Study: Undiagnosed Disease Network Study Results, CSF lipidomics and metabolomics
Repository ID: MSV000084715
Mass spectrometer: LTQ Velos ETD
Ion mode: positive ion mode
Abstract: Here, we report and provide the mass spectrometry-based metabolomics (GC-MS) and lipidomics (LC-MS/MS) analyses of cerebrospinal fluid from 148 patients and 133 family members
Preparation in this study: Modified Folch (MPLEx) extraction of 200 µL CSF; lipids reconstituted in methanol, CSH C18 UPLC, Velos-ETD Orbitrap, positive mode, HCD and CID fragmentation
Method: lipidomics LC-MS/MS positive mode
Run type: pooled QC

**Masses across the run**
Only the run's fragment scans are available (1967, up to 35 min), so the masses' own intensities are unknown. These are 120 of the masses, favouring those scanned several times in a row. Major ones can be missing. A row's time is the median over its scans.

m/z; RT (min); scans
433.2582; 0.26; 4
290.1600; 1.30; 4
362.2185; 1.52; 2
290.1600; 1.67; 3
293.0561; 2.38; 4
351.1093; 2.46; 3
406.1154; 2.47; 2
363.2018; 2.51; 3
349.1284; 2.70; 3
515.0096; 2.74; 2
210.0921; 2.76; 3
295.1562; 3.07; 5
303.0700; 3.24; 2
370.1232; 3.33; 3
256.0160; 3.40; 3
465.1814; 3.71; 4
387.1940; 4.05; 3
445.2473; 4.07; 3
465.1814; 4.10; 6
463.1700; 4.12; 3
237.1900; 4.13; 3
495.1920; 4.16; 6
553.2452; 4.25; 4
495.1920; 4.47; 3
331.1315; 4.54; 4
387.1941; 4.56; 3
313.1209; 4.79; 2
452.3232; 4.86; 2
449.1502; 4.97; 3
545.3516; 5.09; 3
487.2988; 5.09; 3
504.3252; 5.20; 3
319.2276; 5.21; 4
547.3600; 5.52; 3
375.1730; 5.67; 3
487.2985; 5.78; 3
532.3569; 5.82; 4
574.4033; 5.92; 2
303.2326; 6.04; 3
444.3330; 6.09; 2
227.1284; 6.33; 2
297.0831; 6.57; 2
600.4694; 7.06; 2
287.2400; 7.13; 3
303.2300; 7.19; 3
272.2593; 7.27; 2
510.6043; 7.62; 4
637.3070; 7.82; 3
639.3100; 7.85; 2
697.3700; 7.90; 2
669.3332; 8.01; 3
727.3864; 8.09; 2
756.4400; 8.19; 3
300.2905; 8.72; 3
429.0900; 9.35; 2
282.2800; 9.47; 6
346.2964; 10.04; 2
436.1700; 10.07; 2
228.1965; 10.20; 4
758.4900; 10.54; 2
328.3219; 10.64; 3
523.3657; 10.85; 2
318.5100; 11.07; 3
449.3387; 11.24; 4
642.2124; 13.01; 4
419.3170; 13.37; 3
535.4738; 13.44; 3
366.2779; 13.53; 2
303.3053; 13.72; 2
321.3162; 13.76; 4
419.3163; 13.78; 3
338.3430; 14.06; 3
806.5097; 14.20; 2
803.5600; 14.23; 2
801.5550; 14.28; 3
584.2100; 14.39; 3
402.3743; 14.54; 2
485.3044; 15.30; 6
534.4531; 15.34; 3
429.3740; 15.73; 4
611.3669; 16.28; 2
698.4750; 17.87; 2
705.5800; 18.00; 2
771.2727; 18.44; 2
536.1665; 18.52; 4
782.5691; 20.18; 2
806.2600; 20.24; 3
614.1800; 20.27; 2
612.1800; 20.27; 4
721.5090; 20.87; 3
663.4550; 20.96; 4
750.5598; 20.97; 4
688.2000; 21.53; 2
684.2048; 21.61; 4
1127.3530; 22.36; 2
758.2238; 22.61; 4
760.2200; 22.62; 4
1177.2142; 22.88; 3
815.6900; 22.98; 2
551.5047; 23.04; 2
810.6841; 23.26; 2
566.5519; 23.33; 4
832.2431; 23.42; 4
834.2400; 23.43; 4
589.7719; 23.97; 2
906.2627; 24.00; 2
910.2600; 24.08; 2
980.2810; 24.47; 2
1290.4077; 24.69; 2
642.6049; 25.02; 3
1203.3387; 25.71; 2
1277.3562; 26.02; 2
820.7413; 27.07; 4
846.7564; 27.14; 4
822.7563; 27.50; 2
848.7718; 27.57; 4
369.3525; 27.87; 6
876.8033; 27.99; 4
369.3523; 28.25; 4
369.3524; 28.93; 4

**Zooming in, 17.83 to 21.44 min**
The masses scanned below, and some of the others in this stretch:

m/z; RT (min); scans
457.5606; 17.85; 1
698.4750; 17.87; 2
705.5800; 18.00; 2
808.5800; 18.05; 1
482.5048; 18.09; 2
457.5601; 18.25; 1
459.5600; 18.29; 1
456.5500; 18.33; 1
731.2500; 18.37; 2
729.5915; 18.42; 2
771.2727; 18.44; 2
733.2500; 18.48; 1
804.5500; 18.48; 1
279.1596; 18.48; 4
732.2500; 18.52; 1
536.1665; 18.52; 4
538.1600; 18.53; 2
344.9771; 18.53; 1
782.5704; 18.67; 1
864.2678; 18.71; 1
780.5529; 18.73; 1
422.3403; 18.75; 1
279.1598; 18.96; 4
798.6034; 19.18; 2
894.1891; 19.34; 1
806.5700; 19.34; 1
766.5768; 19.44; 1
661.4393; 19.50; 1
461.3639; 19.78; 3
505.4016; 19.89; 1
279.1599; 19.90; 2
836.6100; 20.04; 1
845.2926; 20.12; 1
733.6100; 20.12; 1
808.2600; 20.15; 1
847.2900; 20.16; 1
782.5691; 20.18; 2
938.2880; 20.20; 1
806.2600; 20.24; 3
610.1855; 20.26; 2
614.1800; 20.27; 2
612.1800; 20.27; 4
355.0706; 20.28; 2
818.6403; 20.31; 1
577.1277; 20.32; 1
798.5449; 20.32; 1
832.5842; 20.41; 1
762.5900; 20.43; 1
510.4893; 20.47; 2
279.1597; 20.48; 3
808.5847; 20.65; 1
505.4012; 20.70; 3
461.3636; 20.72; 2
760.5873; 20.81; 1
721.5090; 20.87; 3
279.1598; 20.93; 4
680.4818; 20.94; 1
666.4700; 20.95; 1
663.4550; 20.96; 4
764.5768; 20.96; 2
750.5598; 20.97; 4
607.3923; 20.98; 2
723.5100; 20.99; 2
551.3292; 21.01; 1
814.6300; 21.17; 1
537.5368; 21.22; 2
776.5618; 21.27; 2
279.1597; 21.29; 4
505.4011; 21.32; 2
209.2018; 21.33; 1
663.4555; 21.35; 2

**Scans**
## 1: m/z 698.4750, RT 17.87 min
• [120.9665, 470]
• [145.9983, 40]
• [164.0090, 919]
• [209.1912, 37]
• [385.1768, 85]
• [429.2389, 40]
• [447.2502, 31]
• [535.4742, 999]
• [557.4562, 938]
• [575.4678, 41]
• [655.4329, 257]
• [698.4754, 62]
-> C36H70NNaO8P+; most likely C36H70NO8P as [M+Na]+. No structure assigned. (p = 0.99). Likely class: Glycerophospholipids.
Annotated peaks: m/z 698.4754 precursor | m/z 655.4329 C34H65NaO8P+ | m/z 575.4678 C34H64NaO5+ | m/z 557.4562 C34H62NaO4+ | m/z 429.2389 C20H39NaO6P+ | m/z 385.1768 C17H31NaO6P+ | m/z 164.0090 C2H8NNaO4P+

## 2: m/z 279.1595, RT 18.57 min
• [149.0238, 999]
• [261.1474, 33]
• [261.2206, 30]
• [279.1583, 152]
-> C16H23O4+; most likely C16H22O4 as [M+H]+. No structure assigned. (p = 0.99). Likely class: Benzene and substituted derivatives.
Annotated peaks: m/z 279.1583 precursor | m/z 149.0238 C8H5O3+

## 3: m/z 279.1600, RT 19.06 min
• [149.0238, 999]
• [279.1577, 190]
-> C16H23O4+; most likely C16H22O4 as [M+H]+. No structure assigned. (p = 0.96). Likely class: Benzene and substituted derivatives.
Annotated peaks: m/z 279.1577 precursor | m/z 149.0238 C8H5O3+
Possible structures for C16H22O4 [M+H]+ (probability): Dibutyl phthalate, CCCCOC(=O)c1ccccc1C(=O)OCCCC, p=35% | Diisobutyl phthalate, CC(C)COC(=O)c1ccccc1C(=O)OCC(C)C, p=8% | Octyl hydrogen phthalate, CCCCCCCCOC(=O)c1ccccc1C(=O)O, p=6% | not listed, p=51%

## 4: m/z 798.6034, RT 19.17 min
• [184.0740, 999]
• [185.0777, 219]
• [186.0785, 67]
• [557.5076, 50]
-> Composition C45H85NO8P+; not identified further. (p = 0.99). Likely class: Glycerophospholipids.
Annotated peaks: m/z 557.5076 C34H70O3P+ | m/z 184.0740 C5H15NO4P+

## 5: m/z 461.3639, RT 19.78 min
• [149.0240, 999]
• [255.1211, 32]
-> C29H49O4+; most likely C29H48O4 as [M+H]+. No structure assigned. (p = 0.98). Likely class: Benzene and substituted derivatives.
Annotated peaks: m/z 149.0240 C8H5O3+
Possible structures for C29H48O4 [M+H]+ (probability): 1-O-decyl 2-O-undecyl benzene-1,2-dicarboxylate, CCCCCCCCCCCOC(=O)c1ccccc1C(=O)OCCCCCCCCCC, p=23% | 2-henicosoxycarbonylbenzoic acid, CCCCCCCCCCCCCCCCCCCCCOC(=O)c1ccccc1C(=O)O, p=11% | not listed, p=66%

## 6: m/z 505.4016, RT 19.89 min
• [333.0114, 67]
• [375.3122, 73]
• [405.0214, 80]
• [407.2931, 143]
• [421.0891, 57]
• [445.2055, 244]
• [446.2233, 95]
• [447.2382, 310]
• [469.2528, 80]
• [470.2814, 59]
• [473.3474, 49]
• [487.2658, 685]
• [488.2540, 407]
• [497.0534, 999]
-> Tentative composition C30H53N2O4+. This scan alone may not settle the call.

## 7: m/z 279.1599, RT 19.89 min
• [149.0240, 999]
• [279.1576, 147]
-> [M+H]+ of C16H22O4; a weak lead is Dibutyl phthalate, CCCCOC(=O)c1ccccc1C(=O)OCCCC or something close to it. (p = 0.52). Likely class: Benzene and substituted derivatives.
Annotated peaks: m/z 279.1576 precursor | m/z 149.0240 C8H5O3+

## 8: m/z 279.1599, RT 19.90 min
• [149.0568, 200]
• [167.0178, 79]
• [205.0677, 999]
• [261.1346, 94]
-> Composition C16H23O4+; not identified further. This scan alone may not settle the call. Much of the strong signal is not assigned to this ion.

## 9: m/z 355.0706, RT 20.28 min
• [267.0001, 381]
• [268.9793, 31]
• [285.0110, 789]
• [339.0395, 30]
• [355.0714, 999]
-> Reads as siloxane background ion. (p = 0.95)

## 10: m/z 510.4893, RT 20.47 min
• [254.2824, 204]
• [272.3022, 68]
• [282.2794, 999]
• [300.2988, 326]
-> C32H64NO3+; most likely C32H63NO3 as [M+H]+. No structure assigned. (p = 0.72).
Annotated peaks: m/z 282.2794 C18H36NO+

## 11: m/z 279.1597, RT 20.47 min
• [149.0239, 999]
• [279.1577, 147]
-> C16H23O4+; most likely C16H22O4 as [M+H]+. No structure assigned. (p = 0.85). Likely class: Benzene and substituted derivatives.
Annotated peaks: m/z 279.1577 precursor | m/z 149.0239 C8H5O3+

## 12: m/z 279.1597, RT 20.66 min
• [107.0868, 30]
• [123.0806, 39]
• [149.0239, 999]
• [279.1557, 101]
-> Likely Dibutyl phthalate, CCCCOC(=O)c1ccccc1C(=O)OCCCC or a close isomer (C16H22O4, [M+H]+). (p = 0.71). Likely class: Benzene and substituted derivatives.
Annotated peaks: m/z 149.0239 C8H5O3+

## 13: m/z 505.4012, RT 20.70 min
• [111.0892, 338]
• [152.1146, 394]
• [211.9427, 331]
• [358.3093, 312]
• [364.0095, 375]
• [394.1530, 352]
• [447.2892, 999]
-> Tentative composition C30H53N2O4+. This scan alone may not settle the call. Much of the strong signal is not assigned to this ion.

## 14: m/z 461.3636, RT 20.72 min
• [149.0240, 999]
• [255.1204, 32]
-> C29H49O4+; most likely C29H48O4 as [M+H]+. No structure assigned. (p = 0.98). Likely class: Benzene and substituted derivatives.
Annotated peaks: m/z 149.0240 C8H5O3+
Possible structures for C29H48O4 [M+H]+ (probability): 1-O-decyl 2-O-undecyl benzene-1,2-dicarboxylate, CCCCCCCCCCCOC(=O)c1ccccc1C(=O)OCCCCCCCCCC, p=23% | 2-henicosoxycarbonylbenzoic acid, CCCCCCCCCCCCCCCCCCCCCOC(=O)c1ccccc1C(=O)O, p=11% | not listed, p=66%

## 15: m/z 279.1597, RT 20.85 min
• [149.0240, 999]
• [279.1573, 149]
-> C16H23O4+; most likely C16H22O4 as [M+H]+. No structure assigned. This scan alone may not settle the call. (p = 0.79).
Annotated peaks: m/z 279.1573 precursor | m/z 149.0240 C8H5O3+
Possible structures for C16H22O4 [M+H]+ (probability): Dibutyl phthalate, CCCCOC(=O)c1ccccc1C(=O)OCCCC, p=27% | Octyl hydrogen phthalate, CCCCCCCCOC(=O)c1ccccc1C(=O)O, p=5% | Diisobutyl phthalate, CC(C)COC(=O)c1ccccc1C(=O)OCC(C)C, p=5% | not listed, p=63%

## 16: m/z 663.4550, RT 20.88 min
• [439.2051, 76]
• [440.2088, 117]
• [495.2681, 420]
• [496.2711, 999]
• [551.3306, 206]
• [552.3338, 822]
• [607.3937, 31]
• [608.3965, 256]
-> Tentatively Tris(2,4-di-tert-butylphenyl)phosphate, CC(C)(C)c1ccc(OP(=O)(Oc2ccc(C(C)(C)C)cc2C(C)(C)C)Oc2ccc(C(C)(C)C)cc2C(C)(C)C)c(C(C)(C)C)c1 (C42H63O4P, [M+H]+).

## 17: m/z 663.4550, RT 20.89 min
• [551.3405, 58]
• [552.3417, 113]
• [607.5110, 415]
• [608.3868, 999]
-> Tentative composition C42H64O4P+. This scan alone may not settle the call. Much of the strong signal is not assigned to this ion.

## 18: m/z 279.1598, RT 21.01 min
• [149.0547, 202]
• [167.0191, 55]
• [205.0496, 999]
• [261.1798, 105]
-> Composition C16H23O4+; not identified further. This scan alone may not settle the call. Much of the strong signal is not assigned to this ion.

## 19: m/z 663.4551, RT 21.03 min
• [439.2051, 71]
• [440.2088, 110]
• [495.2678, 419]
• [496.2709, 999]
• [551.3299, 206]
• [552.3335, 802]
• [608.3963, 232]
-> Tentatively Tris(2,4-di-tert-butylphenyl)phosphate, CC(C)(C)c1ccc(OP(=O)(Oc2ccc(C(C)(C)C)cc2C(C)(C)C)Oc2ccc(C(C)(C)C)cc2C(C)(C)C)c(C(C)(C)C)c1 (C42H63O4P, [M+H]+).

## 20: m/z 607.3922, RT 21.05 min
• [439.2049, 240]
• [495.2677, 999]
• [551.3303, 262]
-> C38H56O4P+; most likely C38H55O4P as [M+H]+. No structure assigned. (p = 0.88). Likely class: Organic phosphoric acids and derivatives.
Annotated peaks: m/z 551.3303 C34H48O4P+ | m/z 495.2677 C30H40O4P+ | m/z 439.2049 C26H32O4P+
Possible structures for C38H55O4P [M+H]+ (probability): CC(C)(C)c1ccc(OP(=O)(Oc2ccc(C(C)(C)C)cc2C(C)(C)C)Oc2ccc(C(C)(C)C)cc2C(C)(C)C)cc1 (in silico), p=16% | (2-tert-butylphenyl) bis(2,4-ditert-butylphenyl) phosphate, CC(C)(C)c1ccc(OP(=O)(Oc2ccccc2C(C)(C)C)Oc2ccc(C(C)(C)C)cc2C(C)(C)C)c(C(C)(C)C)c1, p=4% | not listed, p=80%

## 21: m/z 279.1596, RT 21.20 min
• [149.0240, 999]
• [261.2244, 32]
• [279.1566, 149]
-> C16H23O4+; most likely C16H22O4 as [M+H]+. No structure assigned. (p = 0.84).
Annotated peaks: m/z 149.0240 C8H5O3+
Possible structures for C16H22O4 [M+H]+ (probability): Dibutyl phthalate, CCCCOC(=O)c1ccccc1C(=O)OCCCC, p=35% | Diisobutyl phthalate, CC(C)COC(=O)c1ccccc1C(=O)OCC(C)C, p=7% | Octyl hydrogen phthalate, CCCCCCCCOC(=O)c1ccccc1C(=O)O, p=6% | not listed, p=52%

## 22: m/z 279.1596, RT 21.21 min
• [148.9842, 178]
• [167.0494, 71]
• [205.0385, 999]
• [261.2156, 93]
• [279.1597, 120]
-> Composition C16H23O4+; not identified further. This scan alone may not settle the call. Much of the strong signal is not assigned to this ion.

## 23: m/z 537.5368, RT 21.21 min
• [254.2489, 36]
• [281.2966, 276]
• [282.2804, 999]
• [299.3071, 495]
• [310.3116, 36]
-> [M+H]+ of C34H68N2O2; a weak lead is N-[2-(hexadecanoylamino)ethyl]hexadecanamide, CCCCCCCCCCCCCCCC(=O)NCCNC(=O)CCCCCCCCCCCCCCC or something close to it. (p = 0.57). Likely class: Fatty Acyls.
Annotated peaks: m/z 299.3071 C18H39N2O+ | m/z 282.2804 C18H36NO+ | m/z 281.2966 C18H37N2+

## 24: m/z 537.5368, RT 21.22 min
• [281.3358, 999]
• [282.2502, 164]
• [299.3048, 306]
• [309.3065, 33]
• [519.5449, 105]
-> Composition C34H69N2O2+; not identified further. This scan alone may not settle the call. Much of the strong signal is not assigned to this ion.

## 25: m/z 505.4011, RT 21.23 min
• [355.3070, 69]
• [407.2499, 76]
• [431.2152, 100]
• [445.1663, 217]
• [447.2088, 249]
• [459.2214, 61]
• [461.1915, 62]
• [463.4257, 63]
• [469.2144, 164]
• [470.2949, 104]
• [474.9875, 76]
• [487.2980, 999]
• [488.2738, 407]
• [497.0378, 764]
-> Tentative composition C30H53N2O4+. This scan alone may not settle the call.

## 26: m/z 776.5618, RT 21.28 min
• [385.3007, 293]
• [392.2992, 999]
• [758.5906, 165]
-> Tentative composition C45H79NO7P+. This scan alone may not settle the call.

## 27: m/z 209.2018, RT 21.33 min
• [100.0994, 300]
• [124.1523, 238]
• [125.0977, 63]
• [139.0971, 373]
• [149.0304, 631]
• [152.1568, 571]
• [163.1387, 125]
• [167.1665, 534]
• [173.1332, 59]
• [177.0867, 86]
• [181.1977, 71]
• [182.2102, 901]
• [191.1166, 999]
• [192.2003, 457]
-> Composition C13H25N2+; not identified further. This scan alone may not settle the call.

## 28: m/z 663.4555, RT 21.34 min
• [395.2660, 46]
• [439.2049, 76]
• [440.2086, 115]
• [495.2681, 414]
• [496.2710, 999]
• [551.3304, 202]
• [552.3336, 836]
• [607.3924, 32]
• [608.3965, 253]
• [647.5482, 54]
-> Tentatively Tris(2,4-di-tert-butylphenyl)phosphate, CC(C)(C)c1ccc(OP(=O)(Oc2ccc(C(C)(C)C)cc2C(C)(C)C)Oc2ccc(C(C)(C)C)cc2C(C)(C)C)c(C(C)(C)C)c1 (C42H63O4P, [M+H]+).

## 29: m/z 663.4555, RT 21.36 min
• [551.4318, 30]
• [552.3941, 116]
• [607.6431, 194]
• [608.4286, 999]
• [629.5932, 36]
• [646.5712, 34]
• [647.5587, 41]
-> Composition C42H64O4P+; not identified further. This scan alone may not settle the call. Much of the strong signal is not assigned to this ion.

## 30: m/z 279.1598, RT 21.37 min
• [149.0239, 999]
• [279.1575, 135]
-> C16H23O4+; most likely C16H22O4 as [M+H]+. No structure assigned. (p = 0.90).
Annotated peaks: m/z 279.1575 precursor | m/z 149.0239 C8H5O3+

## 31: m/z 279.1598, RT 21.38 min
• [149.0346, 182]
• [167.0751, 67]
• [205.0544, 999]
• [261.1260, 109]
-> Composition C16H23O4+; not identified further. This scan alone may not settle the call. Much of the strong signal is not assigned to this ion.

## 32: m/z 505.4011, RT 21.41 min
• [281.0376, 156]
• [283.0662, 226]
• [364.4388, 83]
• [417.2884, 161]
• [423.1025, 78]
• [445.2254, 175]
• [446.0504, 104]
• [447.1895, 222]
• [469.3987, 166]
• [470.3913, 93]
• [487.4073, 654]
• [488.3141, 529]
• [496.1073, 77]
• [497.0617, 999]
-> Tentative composition C30H53N2O4+. This scan alone may not settle the call.

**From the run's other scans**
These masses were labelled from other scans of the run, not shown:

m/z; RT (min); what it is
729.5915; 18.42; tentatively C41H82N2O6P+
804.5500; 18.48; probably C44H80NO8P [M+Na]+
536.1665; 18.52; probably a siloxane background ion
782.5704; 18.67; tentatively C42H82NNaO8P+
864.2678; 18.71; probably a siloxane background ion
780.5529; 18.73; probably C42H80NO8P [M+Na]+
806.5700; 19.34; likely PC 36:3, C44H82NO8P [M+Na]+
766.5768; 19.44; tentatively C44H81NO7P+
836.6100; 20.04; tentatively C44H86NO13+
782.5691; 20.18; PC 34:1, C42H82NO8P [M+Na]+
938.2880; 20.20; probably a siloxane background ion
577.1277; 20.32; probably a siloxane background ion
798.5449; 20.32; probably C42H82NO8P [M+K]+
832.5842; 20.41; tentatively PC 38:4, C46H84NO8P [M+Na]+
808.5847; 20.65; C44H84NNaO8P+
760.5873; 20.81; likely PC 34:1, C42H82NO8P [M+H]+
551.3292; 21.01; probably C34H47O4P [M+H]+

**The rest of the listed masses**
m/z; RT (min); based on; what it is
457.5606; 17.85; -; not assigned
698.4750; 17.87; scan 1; probably C36H70NO8P [M+Na]+
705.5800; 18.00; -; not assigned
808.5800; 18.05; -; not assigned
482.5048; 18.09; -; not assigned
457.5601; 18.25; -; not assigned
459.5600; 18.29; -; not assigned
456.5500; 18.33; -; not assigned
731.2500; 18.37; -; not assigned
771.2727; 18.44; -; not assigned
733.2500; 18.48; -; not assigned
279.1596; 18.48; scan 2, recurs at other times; probably C16H22O4 [M+H]+ (perhaps background, or a peak's tail)
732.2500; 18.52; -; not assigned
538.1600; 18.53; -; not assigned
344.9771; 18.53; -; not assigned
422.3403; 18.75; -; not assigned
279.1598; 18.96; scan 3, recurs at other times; probably C16H22O4 [M+H]+ (perhaps background, or a peak's tail)
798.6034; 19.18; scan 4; C45H85NO8P+
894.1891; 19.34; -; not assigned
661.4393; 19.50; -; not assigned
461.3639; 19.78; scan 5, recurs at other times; probably C29H48O4 [M+H]+ (perhaps background, or a peak's tail)
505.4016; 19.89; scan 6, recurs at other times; tentatively C30H53N2O4+ (perhaps background, or a peak's tail)
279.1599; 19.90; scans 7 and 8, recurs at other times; tentatively Dibutyl phthalate or an isomer, C16H22O4 [M+H]+, usually a lab contaminant (perhaps background, or a peak's tail)
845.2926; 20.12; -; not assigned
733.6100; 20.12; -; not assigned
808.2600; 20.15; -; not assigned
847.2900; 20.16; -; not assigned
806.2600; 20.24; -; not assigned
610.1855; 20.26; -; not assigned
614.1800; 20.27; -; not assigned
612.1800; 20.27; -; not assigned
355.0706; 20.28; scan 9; probably a siloxane background ion
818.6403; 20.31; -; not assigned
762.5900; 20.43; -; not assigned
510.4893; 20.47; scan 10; probably C32H63NO3 [M+H]+
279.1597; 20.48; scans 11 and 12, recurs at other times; likely Dibutyl phthalate or an isomer, C16H22O4 [M+H]+, usually a lab contaminant (perhaps background, or a peak's tail)
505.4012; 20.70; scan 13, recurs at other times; tentatively C30H53N2O4+ (the spectrum may be mixed) (perhaps background, or a peak's tail)
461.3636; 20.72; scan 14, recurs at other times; probably C29H48O4 [M+H]+ (perhaps background, or a peak's tail)
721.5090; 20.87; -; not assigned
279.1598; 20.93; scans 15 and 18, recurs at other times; probably C16H22O4 [M+H]+ (perhaps background, or a peak's tail)
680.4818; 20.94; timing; probably [M+NH4]+ of the molecule that gives 663.4550 (tentatively Tris(2,4-di-tert-butylphenyl)phosphate), usually a lab contaminant
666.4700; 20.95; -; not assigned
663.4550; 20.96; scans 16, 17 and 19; tentatively Tris(2,4-di-tert-butylphenyl)phosphate, C42H63O4P [M+H]+, usually a lab contaminant
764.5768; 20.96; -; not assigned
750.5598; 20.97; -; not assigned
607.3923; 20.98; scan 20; probably C38H55O4P [M+H]+
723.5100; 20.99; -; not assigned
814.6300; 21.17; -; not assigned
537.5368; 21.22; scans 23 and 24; tentatively N-[2-(hexadecanoylamino)ethyl]hexadecanamide or an isomer, C34H68N2O2 [M+H]+, usually a lab contaminant
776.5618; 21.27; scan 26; tentatively C45H79NO7P+
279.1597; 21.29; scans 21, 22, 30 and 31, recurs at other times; probably C16H22O4 [M+H]+ (perhaps background, or a peak's tail)
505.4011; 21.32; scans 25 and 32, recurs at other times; tentatively C30H53N2O4+ (perhaps background, or a peak's tail)
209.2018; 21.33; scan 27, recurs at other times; probably C13H25N2+ (perhaps background, or a peak's tail)
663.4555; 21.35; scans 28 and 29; tentatively Tris(2,4-di-tert-butylphenyl)phosphate, C42H63O4P [M+H]+, usually a lab contaminant

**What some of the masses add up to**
- At 20.96 min, 2 masses probably come from one molecule, tentatively Tris(2,4-di-tert-butylphenyl)phosphate (C42H63O4P), usually a lab contaminant: 663.4550 [M+H]+ and 680.4818 [M+NH4]+.